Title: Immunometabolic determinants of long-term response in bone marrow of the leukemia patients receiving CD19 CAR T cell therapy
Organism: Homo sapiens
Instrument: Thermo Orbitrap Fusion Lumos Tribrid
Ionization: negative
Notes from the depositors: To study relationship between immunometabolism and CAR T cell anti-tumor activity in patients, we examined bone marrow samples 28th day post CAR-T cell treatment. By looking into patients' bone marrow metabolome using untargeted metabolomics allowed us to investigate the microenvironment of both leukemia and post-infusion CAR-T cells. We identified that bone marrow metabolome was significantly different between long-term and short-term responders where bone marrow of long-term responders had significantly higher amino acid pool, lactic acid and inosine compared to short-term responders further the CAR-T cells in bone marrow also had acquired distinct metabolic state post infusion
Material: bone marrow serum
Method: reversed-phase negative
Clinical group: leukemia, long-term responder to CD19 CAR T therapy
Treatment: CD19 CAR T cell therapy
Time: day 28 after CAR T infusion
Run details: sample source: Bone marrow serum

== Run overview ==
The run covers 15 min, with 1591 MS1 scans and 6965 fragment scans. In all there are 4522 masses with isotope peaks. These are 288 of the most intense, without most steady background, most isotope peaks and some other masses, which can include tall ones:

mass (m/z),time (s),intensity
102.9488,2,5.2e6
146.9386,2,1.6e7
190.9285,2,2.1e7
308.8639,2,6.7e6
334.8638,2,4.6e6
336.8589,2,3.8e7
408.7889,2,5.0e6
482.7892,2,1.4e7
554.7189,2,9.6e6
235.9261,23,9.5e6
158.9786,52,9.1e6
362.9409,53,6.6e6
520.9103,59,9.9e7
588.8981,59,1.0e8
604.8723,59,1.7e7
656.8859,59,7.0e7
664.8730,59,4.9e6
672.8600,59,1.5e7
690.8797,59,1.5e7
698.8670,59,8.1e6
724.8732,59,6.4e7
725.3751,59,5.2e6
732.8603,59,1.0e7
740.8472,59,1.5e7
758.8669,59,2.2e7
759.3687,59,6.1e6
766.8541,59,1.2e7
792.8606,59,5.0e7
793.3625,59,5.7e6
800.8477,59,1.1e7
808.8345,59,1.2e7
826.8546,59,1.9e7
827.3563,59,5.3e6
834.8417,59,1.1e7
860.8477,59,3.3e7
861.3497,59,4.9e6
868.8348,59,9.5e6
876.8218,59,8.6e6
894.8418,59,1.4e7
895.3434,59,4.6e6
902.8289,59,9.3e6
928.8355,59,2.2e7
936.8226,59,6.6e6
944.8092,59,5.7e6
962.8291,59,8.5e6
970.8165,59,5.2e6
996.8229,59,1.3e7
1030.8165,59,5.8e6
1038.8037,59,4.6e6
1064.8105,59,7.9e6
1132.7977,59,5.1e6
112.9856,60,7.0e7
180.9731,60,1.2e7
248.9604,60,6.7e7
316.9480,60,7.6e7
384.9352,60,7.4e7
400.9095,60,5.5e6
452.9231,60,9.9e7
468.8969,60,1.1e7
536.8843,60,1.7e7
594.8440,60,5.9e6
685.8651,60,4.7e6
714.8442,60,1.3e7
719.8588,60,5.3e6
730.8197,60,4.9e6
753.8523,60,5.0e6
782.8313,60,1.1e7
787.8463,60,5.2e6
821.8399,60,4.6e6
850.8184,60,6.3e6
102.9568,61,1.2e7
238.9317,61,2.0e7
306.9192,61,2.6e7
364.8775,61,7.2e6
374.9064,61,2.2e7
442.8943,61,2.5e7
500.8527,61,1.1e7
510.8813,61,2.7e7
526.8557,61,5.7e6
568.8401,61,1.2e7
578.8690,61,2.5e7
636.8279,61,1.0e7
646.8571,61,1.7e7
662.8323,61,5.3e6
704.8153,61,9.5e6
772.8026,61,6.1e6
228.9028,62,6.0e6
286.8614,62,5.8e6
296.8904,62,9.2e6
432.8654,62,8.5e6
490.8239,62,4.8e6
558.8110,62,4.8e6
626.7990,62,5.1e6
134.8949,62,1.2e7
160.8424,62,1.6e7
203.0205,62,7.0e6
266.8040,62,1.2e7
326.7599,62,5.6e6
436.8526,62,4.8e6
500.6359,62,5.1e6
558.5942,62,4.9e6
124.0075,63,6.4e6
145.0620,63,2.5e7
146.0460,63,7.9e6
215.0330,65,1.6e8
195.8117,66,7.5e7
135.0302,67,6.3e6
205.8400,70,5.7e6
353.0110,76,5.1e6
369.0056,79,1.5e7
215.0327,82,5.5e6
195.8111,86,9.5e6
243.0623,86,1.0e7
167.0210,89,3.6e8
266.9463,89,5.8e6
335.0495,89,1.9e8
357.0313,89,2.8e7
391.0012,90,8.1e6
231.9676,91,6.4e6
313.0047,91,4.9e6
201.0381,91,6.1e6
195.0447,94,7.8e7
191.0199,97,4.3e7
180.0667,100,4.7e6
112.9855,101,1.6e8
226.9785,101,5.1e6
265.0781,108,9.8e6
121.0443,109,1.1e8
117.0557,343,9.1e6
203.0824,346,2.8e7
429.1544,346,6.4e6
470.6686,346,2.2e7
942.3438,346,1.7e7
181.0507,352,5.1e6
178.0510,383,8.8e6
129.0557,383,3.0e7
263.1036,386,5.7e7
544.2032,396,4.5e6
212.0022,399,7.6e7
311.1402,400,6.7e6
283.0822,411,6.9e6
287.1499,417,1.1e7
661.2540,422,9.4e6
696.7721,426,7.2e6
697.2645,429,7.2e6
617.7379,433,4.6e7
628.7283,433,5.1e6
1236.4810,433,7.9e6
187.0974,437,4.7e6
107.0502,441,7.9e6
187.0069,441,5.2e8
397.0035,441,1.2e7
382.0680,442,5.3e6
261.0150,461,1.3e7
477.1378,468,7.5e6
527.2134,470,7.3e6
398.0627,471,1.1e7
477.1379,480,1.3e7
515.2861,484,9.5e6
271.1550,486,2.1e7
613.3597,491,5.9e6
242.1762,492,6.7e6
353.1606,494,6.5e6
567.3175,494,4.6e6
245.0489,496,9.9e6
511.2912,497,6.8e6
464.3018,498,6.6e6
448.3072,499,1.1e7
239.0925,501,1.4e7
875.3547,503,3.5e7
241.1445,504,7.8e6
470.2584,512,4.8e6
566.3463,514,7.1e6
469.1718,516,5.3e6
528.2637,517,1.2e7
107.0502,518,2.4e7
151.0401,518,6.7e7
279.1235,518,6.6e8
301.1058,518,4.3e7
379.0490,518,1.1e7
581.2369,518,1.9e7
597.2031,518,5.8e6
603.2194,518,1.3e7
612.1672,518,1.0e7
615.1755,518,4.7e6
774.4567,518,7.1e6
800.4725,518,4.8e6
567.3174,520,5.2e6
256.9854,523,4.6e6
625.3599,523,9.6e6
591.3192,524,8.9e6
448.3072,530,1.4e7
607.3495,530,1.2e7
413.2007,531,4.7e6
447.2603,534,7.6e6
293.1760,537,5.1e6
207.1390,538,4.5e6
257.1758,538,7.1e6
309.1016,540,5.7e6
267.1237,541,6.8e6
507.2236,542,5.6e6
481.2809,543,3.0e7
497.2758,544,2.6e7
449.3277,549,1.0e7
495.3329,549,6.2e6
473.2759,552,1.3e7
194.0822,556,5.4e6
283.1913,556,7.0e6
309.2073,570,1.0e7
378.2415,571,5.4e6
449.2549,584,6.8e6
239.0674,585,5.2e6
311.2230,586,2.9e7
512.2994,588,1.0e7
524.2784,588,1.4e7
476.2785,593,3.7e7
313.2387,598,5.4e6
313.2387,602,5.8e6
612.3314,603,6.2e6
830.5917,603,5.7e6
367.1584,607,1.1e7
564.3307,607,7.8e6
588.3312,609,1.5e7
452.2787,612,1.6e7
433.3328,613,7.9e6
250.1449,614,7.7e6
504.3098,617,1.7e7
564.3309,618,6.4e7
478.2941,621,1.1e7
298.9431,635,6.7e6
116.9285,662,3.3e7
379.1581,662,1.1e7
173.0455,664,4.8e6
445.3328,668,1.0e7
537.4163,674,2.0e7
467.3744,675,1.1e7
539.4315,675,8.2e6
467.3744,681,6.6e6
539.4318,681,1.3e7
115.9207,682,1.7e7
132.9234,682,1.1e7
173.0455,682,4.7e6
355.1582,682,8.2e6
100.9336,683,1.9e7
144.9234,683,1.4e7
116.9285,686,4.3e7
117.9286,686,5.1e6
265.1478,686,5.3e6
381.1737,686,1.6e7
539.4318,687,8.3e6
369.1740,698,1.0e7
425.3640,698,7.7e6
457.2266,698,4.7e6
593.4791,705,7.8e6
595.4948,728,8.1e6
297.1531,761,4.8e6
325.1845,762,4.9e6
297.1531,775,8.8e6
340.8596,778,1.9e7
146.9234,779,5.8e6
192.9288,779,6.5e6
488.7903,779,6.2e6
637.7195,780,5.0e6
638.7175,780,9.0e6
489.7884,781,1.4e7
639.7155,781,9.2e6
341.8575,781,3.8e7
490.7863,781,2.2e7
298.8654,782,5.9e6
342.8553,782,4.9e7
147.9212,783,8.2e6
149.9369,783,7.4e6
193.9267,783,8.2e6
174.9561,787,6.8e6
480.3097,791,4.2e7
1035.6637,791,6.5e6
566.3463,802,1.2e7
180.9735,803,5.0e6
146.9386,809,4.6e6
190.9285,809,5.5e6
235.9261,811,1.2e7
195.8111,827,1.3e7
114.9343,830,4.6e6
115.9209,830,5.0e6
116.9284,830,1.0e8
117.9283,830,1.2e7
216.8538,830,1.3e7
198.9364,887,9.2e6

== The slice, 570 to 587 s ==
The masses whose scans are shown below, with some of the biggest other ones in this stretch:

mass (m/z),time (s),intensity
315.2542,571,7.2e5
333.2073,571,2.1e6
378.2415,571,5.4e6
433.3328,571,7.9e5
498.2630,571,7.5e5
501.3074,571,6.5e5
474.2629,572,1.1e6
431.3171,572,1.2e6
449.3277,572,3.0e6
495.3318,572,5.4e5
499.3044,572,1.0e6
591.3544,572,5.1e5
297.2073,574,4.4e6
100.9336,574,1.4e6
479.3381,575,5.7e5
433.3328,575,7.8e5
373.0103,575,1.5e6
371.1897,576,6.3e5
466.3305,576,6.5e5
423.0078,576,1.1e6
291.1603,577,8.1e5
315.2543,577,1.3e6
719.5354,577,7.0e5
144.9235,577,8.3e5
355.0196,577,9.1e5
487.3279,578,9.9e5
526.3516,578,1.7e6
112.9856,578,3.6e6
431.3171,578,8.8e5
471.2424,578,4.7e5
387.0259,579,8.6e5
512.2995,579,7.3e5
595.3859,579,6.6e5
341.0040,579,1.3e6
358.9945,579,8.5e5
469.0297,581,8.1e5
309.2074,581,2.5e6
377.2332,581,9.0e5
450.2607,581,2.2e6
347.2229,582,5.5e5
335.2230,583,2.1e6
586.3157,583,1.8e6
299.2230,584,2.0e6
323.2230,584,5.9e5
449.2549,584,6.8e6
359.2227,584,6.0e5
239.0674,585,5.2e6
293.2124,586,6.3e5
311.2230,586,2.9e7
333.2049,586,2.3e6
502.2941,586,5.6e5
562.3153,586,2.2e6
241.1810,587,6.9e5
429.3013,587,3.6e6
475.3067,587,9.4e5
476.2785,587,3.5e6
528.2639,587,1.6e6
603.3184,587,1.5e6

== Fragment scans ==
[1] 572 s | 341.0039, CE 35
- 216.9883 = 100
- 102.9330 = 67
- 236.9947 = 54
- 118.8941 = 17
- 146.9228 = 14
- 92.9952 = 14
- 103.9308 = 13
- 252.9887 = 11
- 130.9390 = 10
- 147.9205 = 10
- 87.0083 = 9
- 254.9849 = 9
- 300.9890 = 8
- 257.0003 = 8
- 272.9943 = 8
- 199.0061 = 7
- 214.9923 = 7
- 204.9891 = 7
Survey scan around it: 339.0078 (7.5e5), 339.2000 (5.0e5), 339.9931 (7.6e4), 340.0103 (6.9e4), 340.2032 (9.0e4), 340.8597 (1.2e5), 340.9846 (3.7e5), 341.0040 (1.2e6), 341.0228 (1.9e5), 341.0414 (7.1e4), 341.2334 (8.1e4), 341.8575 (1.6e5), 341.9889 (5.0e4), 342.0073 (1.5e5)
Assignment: Likely nickel adduct ion: NiC10H11N4O6-.

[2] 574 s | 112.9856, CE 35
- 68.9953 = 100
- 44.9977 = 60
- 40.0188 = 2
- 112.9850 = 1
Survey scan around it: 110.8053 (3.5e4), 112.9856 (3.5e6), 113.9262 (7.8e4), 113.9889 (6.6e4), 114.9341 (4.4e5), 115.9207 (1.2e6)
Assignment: [M-H]- of C2HF3O2, probably Trifluoroacetic acid, O=C(O)C(F)(F)F. Class: Carboxylic acids and derivatives.
Possible structures for C2HF3O2 [M-H]- (probability):
  Trifluoroacetic acid, O=C(O)C(F)(F)F: 0.81
  not listed: 0.19
Fragment ions:
  112.9850: C2F3O2- (precursor)
  68.9953: CF3- (loss of CO2)

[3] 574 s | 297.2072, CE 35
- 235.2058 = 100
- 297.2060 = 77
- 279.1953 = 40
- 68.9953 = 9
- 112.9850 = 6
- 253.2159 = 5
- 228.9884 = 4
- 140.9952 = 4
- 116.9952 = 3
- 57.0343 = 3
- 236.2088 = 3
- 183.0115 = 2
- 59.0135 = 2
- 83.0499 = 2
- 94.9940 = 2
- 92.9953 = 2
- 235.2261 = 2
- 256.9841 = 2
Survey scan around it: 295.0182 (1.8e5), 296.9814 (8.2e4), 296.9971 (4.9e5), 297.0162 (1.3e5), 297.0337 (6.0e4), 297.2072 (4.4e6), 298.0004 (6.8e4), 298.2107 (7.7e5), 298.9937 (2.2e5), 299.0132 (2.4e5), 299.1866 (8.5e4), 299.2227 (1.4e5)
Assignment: Probably FA 17:2;O2, C17H30O4, as [M-H]-.
Fragment ions:
  297.2060: C17H29O4- (precursor)
  279.1953: C17H27O3- (loss of H2O)
  253.2159: C16H29O2- (loss of CO2)
  235.2058: C16H27O- (loss of CH2O3)

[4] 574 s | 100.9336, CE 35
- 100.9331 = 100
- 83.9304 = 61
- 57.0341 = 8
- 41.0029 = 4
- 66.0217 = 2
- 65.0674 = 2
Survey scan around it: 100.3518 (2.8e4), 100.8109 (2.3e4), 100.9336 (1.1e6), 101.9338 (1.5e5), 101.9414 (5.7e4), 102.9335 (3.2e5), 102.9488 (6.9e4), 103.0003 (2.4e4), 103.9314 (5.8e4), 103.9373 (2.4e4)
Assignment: Unknown.

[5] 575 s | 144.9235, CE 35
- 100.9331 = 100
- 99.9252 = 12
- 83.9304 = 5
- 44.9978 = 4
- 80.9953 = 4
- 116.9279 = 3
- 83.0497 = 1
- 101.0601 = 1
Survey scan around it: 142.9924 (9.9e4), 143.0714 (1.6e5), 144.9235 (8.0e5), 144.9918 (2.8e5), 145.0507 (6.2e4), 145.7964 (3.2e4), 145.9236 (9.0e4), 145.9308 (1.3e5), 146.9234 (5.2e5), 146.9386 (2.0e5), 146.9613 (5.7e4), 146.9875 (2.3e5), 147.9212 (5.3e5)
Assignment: Likely inorganic or metal-containing ion.

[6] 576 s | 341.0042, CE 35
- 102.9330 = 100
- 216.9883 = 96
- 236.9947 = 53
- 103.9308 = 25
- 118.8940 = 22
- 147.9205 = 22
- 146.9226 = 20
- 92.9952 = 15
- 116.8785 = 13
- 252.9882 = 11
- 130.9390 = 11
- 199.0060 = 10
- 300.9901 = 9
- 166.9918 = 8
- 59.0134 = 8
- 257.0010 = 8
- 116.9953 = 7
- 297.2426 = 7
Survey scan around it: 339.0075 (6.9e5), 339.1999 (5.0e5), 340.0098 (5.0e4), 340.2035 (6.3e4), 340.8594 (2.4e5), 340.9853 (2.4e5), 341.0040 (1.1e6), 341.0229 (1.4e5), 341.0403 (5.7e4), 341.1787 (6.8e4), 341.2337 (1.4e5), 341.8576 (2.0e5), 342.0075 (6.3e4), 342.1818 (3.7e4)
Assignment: Likely nickel adduct ion: NiC10H11N4O6-.

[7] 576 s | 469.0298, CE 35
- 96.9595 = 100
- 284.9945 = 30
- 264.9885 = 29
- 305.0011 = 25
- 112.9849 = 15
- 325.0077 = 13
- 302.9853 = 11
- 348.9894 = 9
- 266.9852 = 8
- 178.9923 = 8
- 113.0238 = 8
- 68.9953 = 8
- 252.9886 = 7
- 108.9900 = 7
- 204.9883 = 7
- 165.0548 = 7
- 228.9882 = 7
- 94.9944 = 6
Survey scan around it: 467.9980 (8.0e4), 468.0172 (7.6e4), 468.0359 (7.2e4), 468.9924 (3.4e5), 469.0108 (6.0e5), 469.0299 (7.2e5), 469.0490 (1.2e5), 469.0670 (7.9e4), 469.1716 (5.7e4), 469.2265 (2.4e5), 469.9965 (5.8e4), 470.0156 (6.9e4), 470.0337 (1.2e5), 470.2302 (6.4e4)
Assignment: Likely metal adduct ion. The spectrum may be mixed.

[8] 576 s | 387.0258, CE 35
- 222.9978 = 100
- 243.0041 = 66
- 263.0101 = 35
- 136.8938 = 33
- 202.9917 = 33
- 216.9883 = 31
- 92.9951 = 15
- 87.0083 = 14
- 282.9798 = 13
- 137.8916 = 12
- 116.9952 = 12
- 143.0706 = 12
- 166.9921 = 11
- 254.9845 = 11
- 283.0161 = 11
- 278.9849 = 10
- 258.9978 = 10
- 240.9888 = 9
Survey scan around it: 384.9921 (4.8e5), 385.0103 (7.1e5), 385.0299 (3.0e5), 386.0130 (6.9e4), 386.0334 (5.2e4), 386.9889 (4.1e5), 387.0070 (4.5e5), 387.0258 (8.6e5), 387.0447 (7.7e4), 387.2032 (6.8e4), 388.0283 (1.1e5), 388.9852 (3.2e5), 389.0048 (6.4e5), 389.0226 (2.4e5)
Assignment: No confident match or formula. The spectrum may be mixed.

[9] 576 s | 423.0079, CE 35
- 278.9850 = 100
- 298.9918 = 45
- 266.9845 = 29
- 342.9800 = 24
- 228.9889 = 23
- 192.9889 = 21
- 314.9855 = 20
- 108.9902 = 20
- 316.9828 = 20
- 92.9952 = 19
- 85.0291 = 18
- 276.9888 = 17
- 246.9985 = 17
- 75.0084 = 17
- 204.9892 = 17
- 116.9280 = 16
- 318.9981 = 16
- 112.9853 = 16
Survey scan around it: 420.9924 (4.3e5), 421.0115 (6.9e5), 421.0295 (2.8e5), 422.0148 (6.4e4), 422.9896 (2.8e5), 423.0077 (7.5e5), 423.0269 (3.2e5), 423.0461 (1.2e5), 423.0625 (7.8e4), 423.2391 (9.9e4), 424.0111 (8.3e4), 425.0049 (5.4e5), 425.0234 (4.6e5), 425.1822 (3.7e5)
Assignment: Not annotated. The spectrum may be mixed.

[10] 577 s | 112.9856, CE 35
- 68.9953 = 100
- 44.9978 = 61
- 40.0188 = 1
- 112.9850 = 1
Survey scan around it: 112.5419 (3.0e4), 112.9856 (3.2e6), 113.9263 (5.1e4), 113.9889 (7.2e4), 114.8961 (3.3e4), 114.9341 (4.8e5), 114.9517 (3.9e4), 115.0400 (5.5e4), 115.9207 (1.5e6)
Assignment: [M-H]- of C2HF3O2, probably Trifluoroacetic acid, O=C(O)C(F)(F)F.
Possible structures for C2HF3O2 [M-H]- (probability):
  Trifluoroacetic acid, O=C(O)C(F)(F)F: 0.81
  not listed: 0.19
Fragment ions:
  112.9850: C2F3O2- (precursor)
  68.9953: CF3- (loss of CO2)

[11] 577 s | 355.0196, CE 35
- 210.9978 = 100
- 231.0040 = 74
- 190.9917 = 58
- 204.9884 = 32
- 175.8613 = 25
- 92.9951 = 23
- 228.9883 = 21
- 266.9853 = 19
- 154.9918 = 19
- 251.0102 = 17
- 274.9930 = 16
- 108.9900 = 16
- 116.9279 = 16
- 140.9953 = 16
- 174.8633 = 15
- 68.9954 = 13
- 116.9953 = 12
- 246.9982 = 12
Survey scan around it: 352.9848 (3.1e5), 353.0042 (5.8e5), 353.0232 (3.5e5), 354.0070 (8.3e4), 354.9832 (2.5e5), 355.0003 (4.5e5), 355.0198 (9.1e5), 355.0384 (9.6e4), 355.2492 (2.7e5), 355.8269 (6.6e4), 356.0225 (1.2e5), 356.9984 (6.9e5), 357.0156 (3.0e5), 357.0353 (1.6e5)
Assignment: Unknown. The spectrum may be mixed.

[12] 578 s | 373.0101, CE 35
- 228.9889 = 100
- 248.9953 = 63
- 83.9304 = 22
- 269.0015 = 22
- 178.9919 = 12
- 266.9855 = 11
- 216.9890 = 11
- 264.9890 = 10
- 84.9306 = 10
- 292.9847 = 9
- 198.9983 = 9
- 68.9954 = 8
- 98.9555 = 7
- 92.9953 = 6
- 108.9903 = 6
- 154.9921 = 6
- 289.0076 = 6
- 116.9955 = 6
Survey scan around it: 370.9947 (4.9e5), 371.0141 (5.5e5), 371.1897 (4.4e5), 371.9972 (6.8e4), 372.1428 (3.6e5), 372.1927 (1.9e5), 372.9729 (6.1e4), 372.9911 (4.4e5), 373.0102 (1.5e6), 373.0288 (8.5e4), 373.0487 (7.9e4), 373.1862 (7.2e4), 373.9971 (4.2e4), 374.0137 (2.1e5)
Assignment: Tentative formulas, best first: C16H9ClF3O5- 0.19.

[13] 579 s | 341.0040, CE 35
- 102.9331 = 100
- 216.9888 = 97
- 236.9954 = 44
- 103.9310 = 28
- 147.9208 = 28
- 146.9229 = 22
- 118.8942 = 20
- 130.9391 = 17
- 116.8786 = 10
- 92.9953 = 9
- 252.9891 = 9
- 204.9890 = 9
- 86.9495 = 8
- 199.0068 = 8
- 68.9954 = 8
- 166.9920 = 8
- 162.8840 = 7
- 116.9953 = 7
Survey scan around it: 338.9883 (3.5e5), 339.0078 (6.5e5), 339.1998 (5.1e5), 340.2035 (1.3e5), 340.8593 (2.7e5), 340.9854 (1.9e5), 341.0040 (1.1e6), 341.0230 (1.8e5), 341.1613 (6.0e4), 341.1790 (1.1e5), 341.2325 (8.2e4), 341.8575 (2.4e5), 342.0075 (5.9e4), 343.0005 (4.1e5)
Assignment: Likely nickel adduct ion: NiC10H11N4O6-.

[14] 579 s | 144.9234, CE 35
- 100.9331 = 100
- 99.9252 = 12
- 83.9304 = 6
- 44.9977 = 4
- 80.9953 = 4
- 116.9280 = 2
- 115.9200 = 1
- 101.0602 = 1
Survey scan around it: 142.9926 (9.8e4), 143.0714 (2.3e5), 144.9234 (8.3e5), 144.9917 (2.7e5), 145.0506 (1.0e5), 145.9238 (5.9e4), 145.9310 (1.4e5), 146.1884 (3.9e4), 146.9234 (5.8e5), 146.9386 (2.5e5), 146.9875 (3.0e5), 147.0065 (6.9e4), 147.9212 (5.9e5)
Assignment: Likely inorganic or metal-containing ion.

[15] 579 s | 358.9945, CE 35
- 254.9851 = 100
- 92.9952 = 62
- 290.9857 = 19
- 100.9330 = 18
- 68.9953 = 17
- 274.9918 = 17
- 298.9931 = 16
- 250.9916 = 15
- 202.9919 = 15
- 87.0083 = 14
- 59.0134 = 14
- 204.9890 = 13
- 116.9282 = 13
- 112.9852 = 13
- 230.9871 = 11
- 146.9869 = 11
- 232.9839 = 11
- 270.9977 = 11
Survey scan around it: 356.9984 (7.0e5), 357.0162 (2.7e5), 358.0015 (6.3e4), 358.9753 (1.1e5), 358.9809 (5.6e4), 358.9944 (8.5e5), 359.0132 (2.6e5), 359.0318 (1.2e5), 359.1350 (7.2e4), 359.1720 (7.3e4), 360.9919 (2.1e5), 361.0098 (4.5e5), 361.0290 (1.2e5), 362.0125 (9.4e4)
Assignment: Likely metal adduct ion.

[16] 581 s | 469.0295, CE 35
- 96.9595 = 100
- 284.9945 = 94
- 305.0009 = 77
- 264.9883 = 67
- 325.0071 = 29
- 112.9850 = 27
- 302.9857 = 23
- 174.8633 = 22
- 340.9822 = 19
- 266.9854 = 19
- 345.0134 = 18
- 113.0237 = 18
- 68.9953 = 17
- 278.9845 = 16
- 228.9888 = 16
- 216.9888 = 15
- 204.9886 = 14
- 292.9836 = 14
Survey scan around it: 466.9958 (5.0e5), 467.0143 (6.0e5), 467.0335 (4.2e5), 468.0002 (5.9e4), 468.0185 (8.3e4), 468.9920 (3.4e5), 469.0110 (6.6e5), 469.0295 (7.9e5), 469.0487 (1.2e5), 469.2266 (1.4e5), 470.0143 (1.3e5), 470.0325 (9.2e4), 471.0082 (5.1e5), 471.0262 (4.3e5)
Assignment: Likely metal adduct ion. The spectrum may be mixed.

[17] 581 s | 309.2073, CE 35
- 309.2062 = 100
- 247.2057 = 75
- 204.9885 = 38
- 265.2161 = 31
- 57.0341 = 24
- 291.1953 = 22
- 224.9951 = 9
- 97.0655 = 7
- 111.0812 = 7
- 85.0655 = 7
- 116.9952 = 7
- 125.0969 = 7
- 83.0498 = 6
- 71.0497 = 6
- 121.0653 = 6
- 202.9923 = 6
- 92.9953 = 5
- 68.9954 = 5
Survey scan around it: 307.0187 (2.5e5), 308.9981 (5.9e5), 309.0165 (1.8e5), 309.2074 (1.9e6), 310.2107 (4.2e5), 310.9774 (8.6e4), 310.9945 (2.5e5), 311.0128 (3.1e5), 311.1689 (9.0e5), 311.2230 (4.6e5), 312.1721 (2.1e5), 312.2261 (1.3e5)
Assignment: Ion C18H29O4-, likely [M-H]- of C18H30O4; structure open. Class: Fatty Acyls.
Fragment ions:
  309.2062: C18H29O4- (precursor)
  291.1953: C18H27O3- (loss of H2O)
  265.2161: C17H29O2- (loss of CO2)
  247.2057: C17H27O- (loss of CH2O3)
  125.0969: C8H13O-
  121.0653: C8H9O-
  111.0812: C7H11O-
  97.0655: C6H9O-
  85.0655: C5H9O-
  83.0498: C5H7O-
  71.0497: C4H7O-
  57.0341: C3H5O-

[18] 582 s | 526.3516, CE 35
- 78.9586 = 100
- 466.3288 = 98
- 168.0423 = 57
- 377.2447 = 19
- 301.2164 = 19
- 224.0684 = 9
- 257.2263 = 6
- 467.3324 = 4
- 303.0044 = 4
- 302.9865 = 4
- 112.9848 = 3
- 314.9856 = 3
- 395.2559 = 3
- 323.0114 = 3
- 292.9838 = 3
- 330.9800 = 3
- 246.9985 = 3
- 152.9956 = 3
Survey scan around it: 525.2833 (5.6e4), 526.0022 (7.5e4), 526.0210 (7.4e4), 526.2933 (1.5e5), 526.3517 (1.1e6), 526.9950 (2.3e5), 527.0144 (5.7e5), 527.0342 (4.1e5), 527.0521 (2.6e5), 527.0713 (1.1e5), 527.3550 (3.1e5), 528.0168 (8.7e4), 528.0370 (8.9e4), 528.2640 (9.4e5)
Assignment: Tentatively the lipid LPC O-16:0 (C24H52NO6P, [M+HCOO]-). The spectrum may be mixed.
Fragment ions:
  466.3288: C23H49NO6P- (loss of C2H4O2)
  377.2447: C19H38O5P-
  257.2263: C19H29-
  224.0684: C7H15NO5P-
  168.0423: C4H11NO4P-
  78.9586: O3P-

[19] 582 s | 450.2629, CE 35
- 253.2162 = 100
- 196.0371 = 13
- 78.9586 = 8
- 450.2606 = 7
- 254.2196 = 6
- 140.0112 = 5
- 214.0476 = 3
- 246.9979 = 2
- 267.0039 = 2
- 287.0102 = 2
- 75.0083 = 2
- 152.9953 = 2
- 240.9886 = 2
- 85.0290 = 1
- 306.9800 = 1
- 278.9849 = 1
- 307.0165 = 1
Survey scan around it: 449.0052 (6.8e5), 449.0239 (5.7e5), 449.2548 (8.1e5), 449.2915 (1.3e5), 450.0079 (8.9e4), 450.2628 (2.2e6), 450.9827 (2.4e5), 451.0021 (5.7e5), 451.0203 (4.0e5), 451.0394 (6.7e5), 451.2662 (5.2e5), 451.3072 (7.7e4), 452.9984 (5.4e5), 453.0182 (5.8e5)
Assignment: Fragments are those of a lysophosphatidylethanolamine. Mass fits LPE 16:1, C21H42NO7P, as [M-H]-. The chain is known only by its carbons and double bonds.
Fragment ions:
  450.2606: C21H41NO7P- (precursor)
  253.2162: C16H29O2-
  196.0371: C5H11NO5P-
  140.0112: C2H7NO4P-
  78.9586: O3P-

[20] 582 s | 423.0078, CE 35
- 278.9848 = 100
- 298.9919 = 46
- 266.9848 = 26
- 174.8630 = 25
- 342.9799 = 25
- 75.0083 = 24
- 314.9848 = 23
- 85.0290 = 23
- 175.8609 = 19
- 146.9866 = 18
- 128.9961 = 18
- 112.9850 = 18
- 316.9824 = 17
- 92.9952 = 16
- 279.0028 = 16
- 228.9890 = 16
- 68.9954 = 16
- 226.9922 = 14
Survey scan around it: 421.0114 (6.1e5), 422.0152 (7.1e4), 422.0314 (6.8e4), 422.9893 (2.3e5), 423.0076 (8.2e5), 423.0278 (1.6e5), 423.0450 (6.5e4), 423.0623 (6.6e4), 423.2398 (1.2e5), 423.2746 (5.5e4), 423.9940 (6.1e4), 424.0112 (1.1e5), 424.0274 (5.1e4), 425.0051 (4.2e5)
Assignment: Not annotated.

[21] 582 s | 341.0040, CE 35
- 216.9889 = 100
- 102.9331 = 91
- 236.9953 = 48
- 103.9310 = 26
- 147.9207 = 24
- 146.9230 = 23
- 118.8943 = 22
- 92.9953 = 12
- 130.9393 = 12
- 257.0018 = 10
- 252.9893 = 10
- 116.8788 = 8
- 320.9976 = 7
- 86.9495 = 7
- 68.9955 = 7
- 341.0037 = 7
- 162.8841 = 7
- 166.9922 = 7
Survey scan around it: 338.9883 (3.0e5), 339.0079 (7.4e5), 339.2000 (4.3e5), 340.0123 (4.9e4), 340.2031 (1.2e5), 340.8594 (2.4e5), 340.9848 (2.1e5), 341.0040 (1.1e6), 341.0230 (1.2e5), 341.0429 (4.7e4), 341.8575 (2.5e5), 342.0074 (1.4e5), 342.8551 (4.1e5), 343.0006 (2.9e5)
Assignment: Likely nickel adduct ion: NiC10H11N4O6-.

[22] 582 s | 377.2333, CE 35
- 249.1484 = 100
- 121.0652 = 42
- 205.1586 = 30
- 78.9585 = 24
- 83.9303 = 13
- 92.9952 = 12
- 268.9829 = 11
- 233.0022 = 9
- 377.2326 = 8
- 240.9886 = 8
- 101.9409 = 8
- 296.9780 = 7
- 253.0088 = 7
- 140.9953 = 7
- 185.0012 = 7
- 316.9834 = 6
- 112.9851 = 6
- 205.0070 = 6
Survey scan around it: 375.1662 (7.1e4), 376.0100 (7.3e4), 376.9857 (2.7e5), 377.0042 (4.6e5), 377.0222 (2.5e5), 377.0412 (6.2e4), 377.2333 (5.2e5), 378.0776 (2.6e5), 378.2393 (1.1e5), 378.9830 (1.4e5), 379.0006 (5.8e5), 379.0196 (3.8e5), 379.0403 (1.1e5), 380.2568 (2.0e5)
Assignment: Ion C22H33O5-, likely [M-H]- of C22H34O5; structure open. The spectrum may be mixed.
Fragment ions:
  377.2326: C22H33O5- (precursor)
  249.1484: C15H21O3-
  205.1586: C14H21O-
  121.0652: C8H9O-

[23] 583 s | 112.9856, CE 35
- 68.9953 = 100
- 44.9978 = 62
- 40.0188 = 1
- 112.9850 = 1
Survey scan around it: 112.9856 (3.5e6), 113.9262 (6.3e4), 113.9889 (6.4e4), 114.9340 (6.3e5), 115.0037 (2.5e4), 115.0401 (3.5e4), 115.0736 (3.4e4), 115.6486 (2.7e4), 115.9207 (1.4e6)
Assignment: [M-H]- of C2HF3O2, probably Trifluoroacetic acid, O=C(O)C(F)(F)F. Class: Carboxylic acids and derivatives.
Possible structures for C2HF3O2 [M-H]- (probability):
  Trifluoroacetic acid, O=C(O)C(F)(F)F: 0.81
  not listed: 0.19
Fragment ions:
  112.9850: C2F3O2- (precursor)
  68.9953: CF3- (loss of CO2)

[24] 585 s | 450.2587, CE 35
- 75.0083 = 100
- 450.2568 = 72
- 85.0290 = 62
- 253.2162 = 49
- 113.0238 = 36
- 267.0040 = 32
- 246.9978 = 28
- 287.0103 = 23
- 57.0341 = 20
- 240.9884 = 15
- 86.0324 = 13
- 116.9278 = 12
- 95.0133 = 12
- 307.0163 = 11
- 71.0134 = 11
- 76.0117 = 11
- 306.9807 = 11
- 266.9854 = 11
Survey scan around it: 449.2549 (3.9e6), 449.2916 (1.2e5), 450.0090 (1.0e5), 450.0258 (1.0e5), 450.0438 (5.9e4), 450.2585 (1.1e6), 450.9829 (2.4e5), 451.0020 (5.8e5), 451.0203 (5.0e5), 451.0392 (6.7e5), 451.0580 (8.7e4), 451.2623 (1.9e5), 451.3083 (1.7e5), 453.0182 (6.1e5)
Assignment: Ion C25H37O7-, likely [M-H]- of C25H38O7; structure open. What was isolated is the M+1 isotope of that ion. The spectrum may be mixed.

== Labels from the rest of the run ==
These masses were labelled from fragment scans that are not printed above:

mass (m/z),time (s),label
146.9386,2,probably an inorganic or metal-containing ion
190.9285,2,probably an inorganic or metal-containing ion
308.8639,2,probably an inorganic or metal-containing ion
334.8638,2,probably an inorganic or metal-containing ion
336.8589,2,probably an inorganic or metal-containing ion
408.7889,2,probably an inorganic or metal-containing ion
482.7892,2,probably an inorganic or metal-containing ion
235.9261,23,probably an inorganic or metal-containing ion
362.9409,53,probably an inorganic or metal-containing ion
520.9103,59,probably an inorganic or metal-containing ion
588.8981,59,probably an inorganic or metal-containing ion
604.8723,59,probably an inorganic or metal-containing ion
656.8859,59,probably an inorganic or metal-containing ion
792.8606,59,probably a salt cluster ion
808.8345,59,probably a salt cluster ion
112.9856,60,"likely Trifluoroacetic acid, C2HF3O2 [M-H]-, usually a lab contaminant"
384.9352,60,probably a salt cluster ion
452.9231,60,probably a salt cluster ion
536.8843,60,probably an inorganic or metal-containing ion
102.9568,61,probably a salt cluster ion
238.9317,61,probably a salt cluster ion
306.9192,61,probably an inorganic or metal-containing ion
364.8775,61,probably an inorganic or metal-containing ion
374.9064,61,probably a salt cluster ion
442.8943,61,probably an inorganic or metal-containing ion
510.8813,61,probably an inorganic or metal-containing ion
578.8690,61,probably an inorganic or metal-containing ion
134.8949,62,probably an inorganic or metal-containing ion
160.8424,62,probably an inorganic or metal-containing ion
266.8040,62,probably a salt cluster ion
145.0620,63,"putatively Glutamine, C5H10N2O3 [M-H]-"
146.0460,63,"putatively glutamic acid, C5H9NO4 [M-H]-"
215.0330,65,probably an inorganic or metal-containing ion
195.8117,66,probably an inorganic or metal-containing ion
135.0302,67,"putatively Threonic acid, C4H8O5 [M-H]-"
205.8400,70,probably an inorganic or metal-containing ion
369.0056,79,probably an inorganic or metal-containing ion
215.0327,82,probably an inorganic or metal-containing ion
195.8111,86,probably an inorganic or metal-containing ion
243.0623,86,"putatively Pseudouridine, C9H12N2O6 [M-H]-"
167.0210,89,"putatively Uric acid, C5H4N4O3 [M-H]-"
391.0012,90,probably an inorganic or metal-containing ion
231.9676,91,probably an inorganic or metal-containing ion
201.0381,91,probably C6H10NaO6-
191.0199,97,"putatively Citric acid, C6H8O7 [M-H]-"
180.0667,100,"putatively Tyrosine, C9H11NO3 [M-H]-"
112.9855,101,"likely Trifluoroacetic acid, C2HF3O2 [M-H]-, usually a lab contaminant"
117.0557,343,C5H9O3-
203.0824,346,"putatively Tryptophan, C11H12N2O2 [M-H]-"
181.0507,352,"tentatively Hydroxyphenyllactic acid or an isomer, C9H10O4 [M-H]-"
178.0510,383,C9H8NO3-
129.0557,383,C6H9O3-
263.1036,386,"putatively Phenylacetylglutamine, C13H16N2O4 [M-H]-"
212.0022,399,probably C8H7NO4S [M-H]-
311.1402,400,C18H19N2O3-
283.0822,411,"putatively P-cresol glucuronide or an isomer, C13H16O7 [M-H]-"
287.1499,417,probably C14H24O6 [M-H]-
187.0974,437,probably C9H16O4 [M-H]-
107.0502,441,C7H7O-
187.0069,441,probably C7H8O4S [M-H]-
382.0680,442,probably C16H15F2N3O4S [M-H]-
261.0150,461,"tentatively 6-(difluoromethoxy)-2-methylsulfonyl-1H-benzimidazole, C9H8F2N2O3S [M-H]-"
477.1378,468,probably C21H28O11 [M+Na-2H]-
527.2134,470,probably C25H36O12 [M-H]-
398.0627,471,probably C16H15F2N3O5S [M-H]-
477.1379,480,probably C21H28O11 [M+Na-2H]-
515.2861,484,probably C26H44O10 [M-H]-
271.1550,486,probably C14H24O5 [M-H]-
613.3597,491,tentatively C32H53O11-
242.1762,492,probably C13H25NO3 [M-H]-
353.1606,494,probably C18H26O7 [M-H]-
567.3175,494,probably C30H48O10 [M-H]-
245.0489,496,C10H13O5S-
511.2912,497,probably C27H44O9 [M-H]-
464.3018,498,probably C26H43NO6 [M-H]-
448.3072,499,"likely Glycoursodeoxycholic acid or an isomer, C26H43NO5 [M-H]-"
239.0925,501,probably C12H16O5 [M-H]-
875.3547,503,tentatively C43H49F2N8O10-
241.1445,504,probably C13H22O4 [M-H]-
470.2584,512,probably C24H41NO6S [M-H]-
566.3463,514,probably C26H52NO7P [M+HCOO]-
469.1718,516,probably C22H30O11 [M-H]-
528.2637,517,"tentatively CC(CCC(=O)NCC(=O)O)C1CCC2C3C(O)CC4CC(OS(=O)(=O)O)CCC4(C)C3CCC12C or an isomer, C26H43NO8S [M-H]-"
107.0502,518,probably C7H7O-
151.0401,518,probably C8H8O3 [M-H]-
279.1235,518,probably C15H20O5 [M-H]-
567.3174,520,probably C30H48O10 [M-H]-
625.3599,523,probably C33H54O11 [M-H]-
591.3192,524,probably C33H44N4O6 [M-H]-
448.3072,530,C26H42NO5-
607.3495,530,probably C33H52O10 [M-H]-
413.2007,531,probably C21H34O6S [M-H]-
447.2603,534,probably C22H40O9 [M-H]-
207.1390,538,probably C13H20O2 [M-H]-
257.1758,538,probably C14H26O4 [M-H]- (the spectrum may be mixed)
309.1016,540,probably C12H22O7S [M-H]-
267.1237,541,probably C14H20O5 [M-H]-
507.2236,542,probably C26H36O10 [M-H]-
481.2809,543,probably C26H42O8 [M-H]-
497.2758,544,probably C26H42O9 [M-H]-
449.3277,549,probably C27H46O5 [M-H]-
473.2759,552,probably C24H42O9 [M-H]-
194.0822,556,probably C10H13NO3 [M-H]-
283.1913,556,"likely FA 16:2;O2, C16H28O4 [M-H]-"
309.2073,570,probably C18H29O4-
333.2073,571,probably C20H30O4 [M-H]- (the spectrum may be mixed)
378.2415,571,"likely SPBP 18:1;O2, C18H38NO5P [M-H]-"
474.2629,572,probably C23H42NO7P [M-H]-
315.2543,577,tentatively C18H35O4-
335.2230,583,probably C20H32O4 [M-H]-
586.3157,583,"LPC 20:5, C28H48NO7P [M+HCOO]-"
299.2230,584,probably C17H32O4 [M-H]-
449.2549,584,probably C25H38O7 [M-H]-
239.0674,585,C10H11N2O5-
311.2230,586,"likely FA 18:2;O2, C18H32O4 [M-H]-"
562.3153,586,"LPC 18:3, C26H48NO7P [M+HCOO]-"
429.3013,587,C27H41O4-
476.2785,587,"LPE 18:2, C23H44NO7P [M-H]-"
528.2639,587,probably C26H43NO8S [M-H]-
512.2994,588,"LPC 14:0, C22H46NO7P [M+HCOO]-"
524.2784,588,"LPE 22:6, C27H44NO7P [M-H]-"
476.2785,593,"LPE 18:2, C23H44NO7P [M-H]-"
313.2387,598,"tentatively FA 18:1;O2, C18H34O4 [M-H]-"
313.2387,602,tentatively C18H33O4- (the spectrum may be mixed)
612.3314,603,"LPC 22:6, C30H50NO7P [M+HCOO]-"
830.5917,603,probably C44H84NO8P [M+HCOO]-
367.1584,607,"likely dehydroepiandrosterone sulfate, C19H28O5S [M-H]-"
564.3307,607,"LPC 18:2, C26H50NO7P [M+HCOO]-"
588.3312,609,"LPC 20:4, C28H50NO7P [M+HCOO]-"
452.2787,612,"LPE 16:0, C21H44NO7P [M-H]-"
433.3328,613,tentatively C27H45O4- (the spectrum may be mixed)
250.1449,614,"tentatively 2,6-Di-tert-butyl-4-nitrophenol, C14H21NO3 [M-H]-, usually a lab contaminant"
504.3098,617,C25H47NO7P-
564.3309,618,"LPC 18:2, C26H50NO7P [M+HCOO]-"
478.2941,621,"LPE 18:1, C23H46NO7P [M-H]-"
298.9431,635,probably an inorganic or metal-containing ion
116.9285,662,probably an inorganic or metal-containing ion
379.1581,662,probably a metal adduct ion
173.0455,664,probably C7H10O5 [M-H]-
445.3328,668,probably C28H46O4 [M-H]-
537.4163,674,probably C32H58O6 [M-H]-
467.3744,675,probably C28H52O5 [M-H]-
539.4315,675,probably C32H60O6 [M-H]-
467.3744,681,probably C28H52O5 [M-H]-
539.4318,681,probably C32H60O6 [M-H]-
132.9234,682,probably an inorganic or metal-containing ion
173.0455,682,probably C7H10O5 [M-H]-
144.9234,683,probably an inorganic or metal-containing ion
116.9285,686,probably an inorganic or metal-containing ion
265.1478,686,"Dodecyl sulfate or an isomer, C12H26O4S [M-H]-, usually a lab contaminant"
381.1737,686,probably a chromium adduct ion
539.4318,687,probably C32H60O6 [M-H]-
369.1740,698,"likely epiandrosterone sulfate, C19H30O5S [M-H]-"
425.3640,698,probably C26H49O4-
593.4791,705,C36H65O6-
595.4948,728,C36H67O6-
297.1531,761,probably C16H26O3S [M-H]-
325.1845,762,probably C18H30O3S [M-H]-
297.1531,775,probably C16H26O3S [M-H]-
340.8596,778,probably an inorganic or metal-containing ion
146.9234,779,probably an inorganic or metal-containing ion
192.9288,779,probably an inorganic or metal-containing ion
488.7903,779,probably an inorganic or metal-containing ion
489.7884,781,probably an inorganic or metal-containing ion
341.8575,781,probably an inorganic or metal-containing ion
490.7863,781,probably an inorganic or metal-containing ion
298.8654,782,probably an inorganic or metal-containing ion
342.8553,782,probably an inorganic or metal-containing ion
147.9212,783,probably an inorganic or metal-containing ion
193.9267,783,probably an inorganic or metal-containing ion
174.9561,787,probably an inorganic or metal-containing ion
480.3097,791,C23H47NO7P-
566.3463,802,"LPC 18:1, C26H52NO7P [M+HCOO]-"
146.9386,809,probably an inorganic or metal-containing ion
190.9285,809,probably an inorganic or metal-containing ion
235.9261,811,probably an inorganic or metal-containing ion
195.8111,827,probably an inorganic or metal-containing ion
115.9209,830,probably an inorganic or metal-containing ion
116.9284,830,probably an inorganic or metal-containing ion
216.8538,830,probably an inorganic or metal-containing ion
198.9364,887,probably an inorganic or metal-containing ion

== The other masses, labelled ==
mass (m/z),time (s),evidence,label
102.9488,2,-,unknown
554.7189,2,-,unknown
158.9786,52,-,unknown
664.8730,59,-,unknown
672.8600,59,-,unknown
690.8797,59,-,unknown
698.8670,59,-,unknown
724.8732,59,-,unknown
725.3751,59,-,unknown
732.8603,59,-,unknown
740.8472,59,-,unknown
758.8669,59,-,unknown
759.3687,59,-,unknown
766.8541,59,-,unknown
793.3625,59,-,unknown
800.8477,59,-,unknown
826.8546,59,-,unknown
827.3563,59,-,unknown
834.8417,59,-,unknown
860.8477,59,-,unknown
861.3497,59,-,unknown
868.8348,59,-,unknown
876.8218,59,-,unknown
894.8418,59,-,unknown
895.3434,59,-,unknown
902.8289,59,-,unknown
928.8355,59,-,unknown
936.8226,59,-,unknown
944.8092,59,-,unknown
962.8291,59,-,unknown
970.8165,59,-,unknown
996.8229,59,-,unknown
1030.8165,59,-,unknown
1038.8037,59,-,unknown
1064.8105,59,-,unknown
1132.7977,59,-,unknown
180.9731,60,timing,"probably [M-H+HCOONa]- of the molecule that gives 112.9856 (likely Trifluoroacetic acid), usually a lab contaminant"
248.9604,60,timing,"probably [2M+Na-2H]- of the molecule that gives 112.9856 (likely Trifluoroacetic acid), usually a lab contaminant"
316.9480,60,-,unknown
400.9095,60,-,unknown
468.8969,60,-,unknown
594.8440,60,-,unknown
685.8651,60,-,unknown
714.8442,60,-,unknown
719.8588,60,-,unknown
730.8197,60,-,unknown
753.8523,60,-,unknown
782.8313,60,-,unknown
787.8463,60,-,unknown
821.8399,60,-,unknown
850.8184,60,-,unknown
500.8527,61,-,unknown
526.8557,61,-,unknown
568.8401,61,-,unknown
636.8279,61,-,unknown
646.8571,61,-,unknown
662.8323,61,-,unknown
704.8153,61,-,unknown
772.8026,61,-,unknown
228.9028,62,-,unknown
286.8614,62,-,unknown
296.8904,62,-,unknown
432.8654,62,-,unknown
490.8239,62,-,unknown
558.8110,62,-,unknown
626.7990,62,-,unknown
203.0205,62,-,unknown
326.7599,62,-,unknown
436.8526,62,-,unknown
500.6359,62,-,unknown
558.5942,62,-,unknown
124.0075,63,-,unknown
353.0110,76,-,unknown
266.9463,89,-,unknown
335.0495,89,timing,probably [2M-H]- of the molecule that gives 167.0210 (putatively Uric acid)
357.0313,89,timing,probably [2M+Na-2H]- of the molecule that gives 167.0210 (putatively Uric acid)
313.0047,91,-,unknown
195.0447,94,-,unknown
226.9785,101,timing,"probably [2M-H]- of the molecule that gives 112.9855 (likely Trifluoroacetic acid), usually a lab contaminant"
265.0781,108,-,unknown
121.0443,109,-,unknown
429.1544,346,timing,probably [2M+Na-2H]- of the molecule that gives 203.0824 (putatively Tryptophan)
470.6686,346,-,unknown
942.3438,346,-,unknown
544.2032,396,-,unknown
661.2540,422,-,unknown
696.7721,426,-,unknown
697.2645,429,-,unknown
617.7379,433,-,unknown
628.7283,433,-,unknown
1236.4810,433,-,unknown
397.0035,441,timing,probably [2M+Na-2H]- of the molecule that gives 187.0069 (C7H8O4S)
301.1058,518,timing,probably [M+Na-2H]- of the molecule that gives 279.1235 (C15H20O5)
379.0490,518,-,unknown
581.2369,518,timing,probably [2M+Na-2H]- of the molecule that gives 279.1235 (C15H20O5)
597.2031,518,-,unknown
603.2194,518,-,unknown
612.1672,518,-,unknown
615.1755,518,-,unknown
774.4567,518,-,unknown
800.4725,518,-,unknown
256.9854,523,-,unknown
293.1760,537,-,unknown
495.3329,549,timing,probably [M+HCOO]- of the molecule that gives 449.3277 (C27H46O5)
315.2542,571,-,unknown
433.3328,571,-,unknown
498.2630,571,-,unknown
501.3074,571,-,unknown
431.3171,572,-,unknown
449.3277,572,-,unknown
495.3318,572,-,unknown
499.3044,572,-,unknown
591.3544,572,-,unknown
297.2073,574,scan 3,"likely FA 17:2;O2, C17H30O4 [M-H]-"
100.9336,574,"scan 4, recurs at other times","unknown (perhaps background, or a peak's tail)"
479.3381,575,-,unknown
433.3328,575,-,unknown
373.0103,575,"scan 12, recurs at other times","unknown (perhaps background, or a peak's tail)"
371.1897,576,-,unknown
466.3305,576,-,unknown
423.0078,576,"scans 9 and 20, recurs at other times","unknown (perhaps background, or a peak's tail)"
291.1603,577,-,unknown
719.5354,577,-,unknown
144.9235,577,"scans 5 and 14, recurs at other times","probably an inorganic or metal-containing ion (perhaps background, or a peak's tail)"
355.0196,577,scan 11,unknown
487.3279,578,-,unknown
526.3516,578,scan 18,"tentatively LPC O-16:0, C24H52NO6P [M+HCOO]- (the spectrum may be mixed)"
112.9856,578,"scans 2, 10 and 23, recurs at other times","likely Trifluoroacetic acid, C2HF3O2 [M-H]-, usually a lab contaminant (perhaps background, or a peak's tail)"
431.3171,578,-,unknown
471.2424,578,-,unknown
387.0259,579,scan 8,unknown
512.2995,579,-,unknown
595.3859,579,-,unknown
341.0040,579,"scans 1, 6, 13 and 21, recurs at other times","probably a nickel adduct ion (perhaps background, or a peak's tail)"
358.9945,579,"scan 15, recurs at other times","probably a metal adduct ion (perhaps background, or a peak's tail)"
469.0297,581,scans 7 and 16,probably a metal adduct ion
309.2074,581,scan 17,probably C18H30O4 [M-H]-
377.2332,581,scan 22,probably C22H34O5 [M-H]- (the spectrum may be mixed)
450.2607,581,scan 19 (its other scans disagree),"LPE 16:1, C21H42NO7P [M-H]-"
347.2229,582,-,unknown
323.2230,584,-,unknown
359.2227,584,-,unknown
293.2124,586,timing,probably [M-H-H2O]- of the molecule that gives 311.2230 (likely FA 18:2;O2)
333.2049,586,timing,probably [M+Na-2H]- of the molecule that gives 311.2230 (likely FA 18:2;O2)
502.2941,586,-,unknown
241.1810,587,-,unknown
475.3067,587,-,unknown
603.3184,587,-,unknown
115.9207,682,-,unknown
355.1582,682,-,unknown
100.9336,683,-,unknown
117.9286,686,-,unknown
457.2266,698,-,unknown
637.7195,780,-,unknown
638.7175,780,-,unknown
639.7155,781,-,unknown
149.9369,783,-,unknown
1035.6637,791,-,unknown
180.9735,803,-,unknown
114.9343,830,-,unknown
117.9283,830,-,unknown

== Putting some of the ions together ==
- At 60 s, 3 masses probably come from one molecule, likely Trifluoroacetic acid (C2HF3O2), usually a lab contaminant: 112.9856 [M-H]-, 180.9731 [M-H+HCOONa]- and 248.9604 [2M+Na-2H]-.
- At 89 s, 3 masses probably come from one molecule, putatively Uric acid (C5H4N4O3): 167.0210 [M-H]-, 335.0495 [2M-H]- and 357.0313 [2M+Na-2H]-.
- At 101 s, 2 masses probably come from one molecule, likely Trifluoroacetic acid (C2HF3O2), usually a lab contaminant: 112.9855 [M-H]- and 226.9785 [2M-H]-.
- At 346 s, 2 masses probably come from one molecule, putatively Tryptophan (C11H12N2O2): 203.0824 [M-H]- and 429.1544 [2M+Na-2H]-.
- At 441 s, 2 masses probably come from one molecule, C7H8O4S: 187.0069 [M-H]- and 397.0035 [2M+Na-2H]-.
- At 518 s, 3 masses probably come from one molecule, C15H20O5: 279.1235 [M-H]-, 301.1058 [M+Na-2H]- and 581.2369 [2M+Na-2H]-.
- At 549 s, 2 masses probably come from one molecule, C27H46O5: 449.3277 [M-H]- and 495.3329 [M+HCOO]-.
- At 586 s, 3 masses probably come from one molecule, likely FA 18:2;O2 (C18H32O4): 311.2230 [M-H]-, 333.2049 [M+Na-2H]- and 293.2124 [M-H-H2O]-.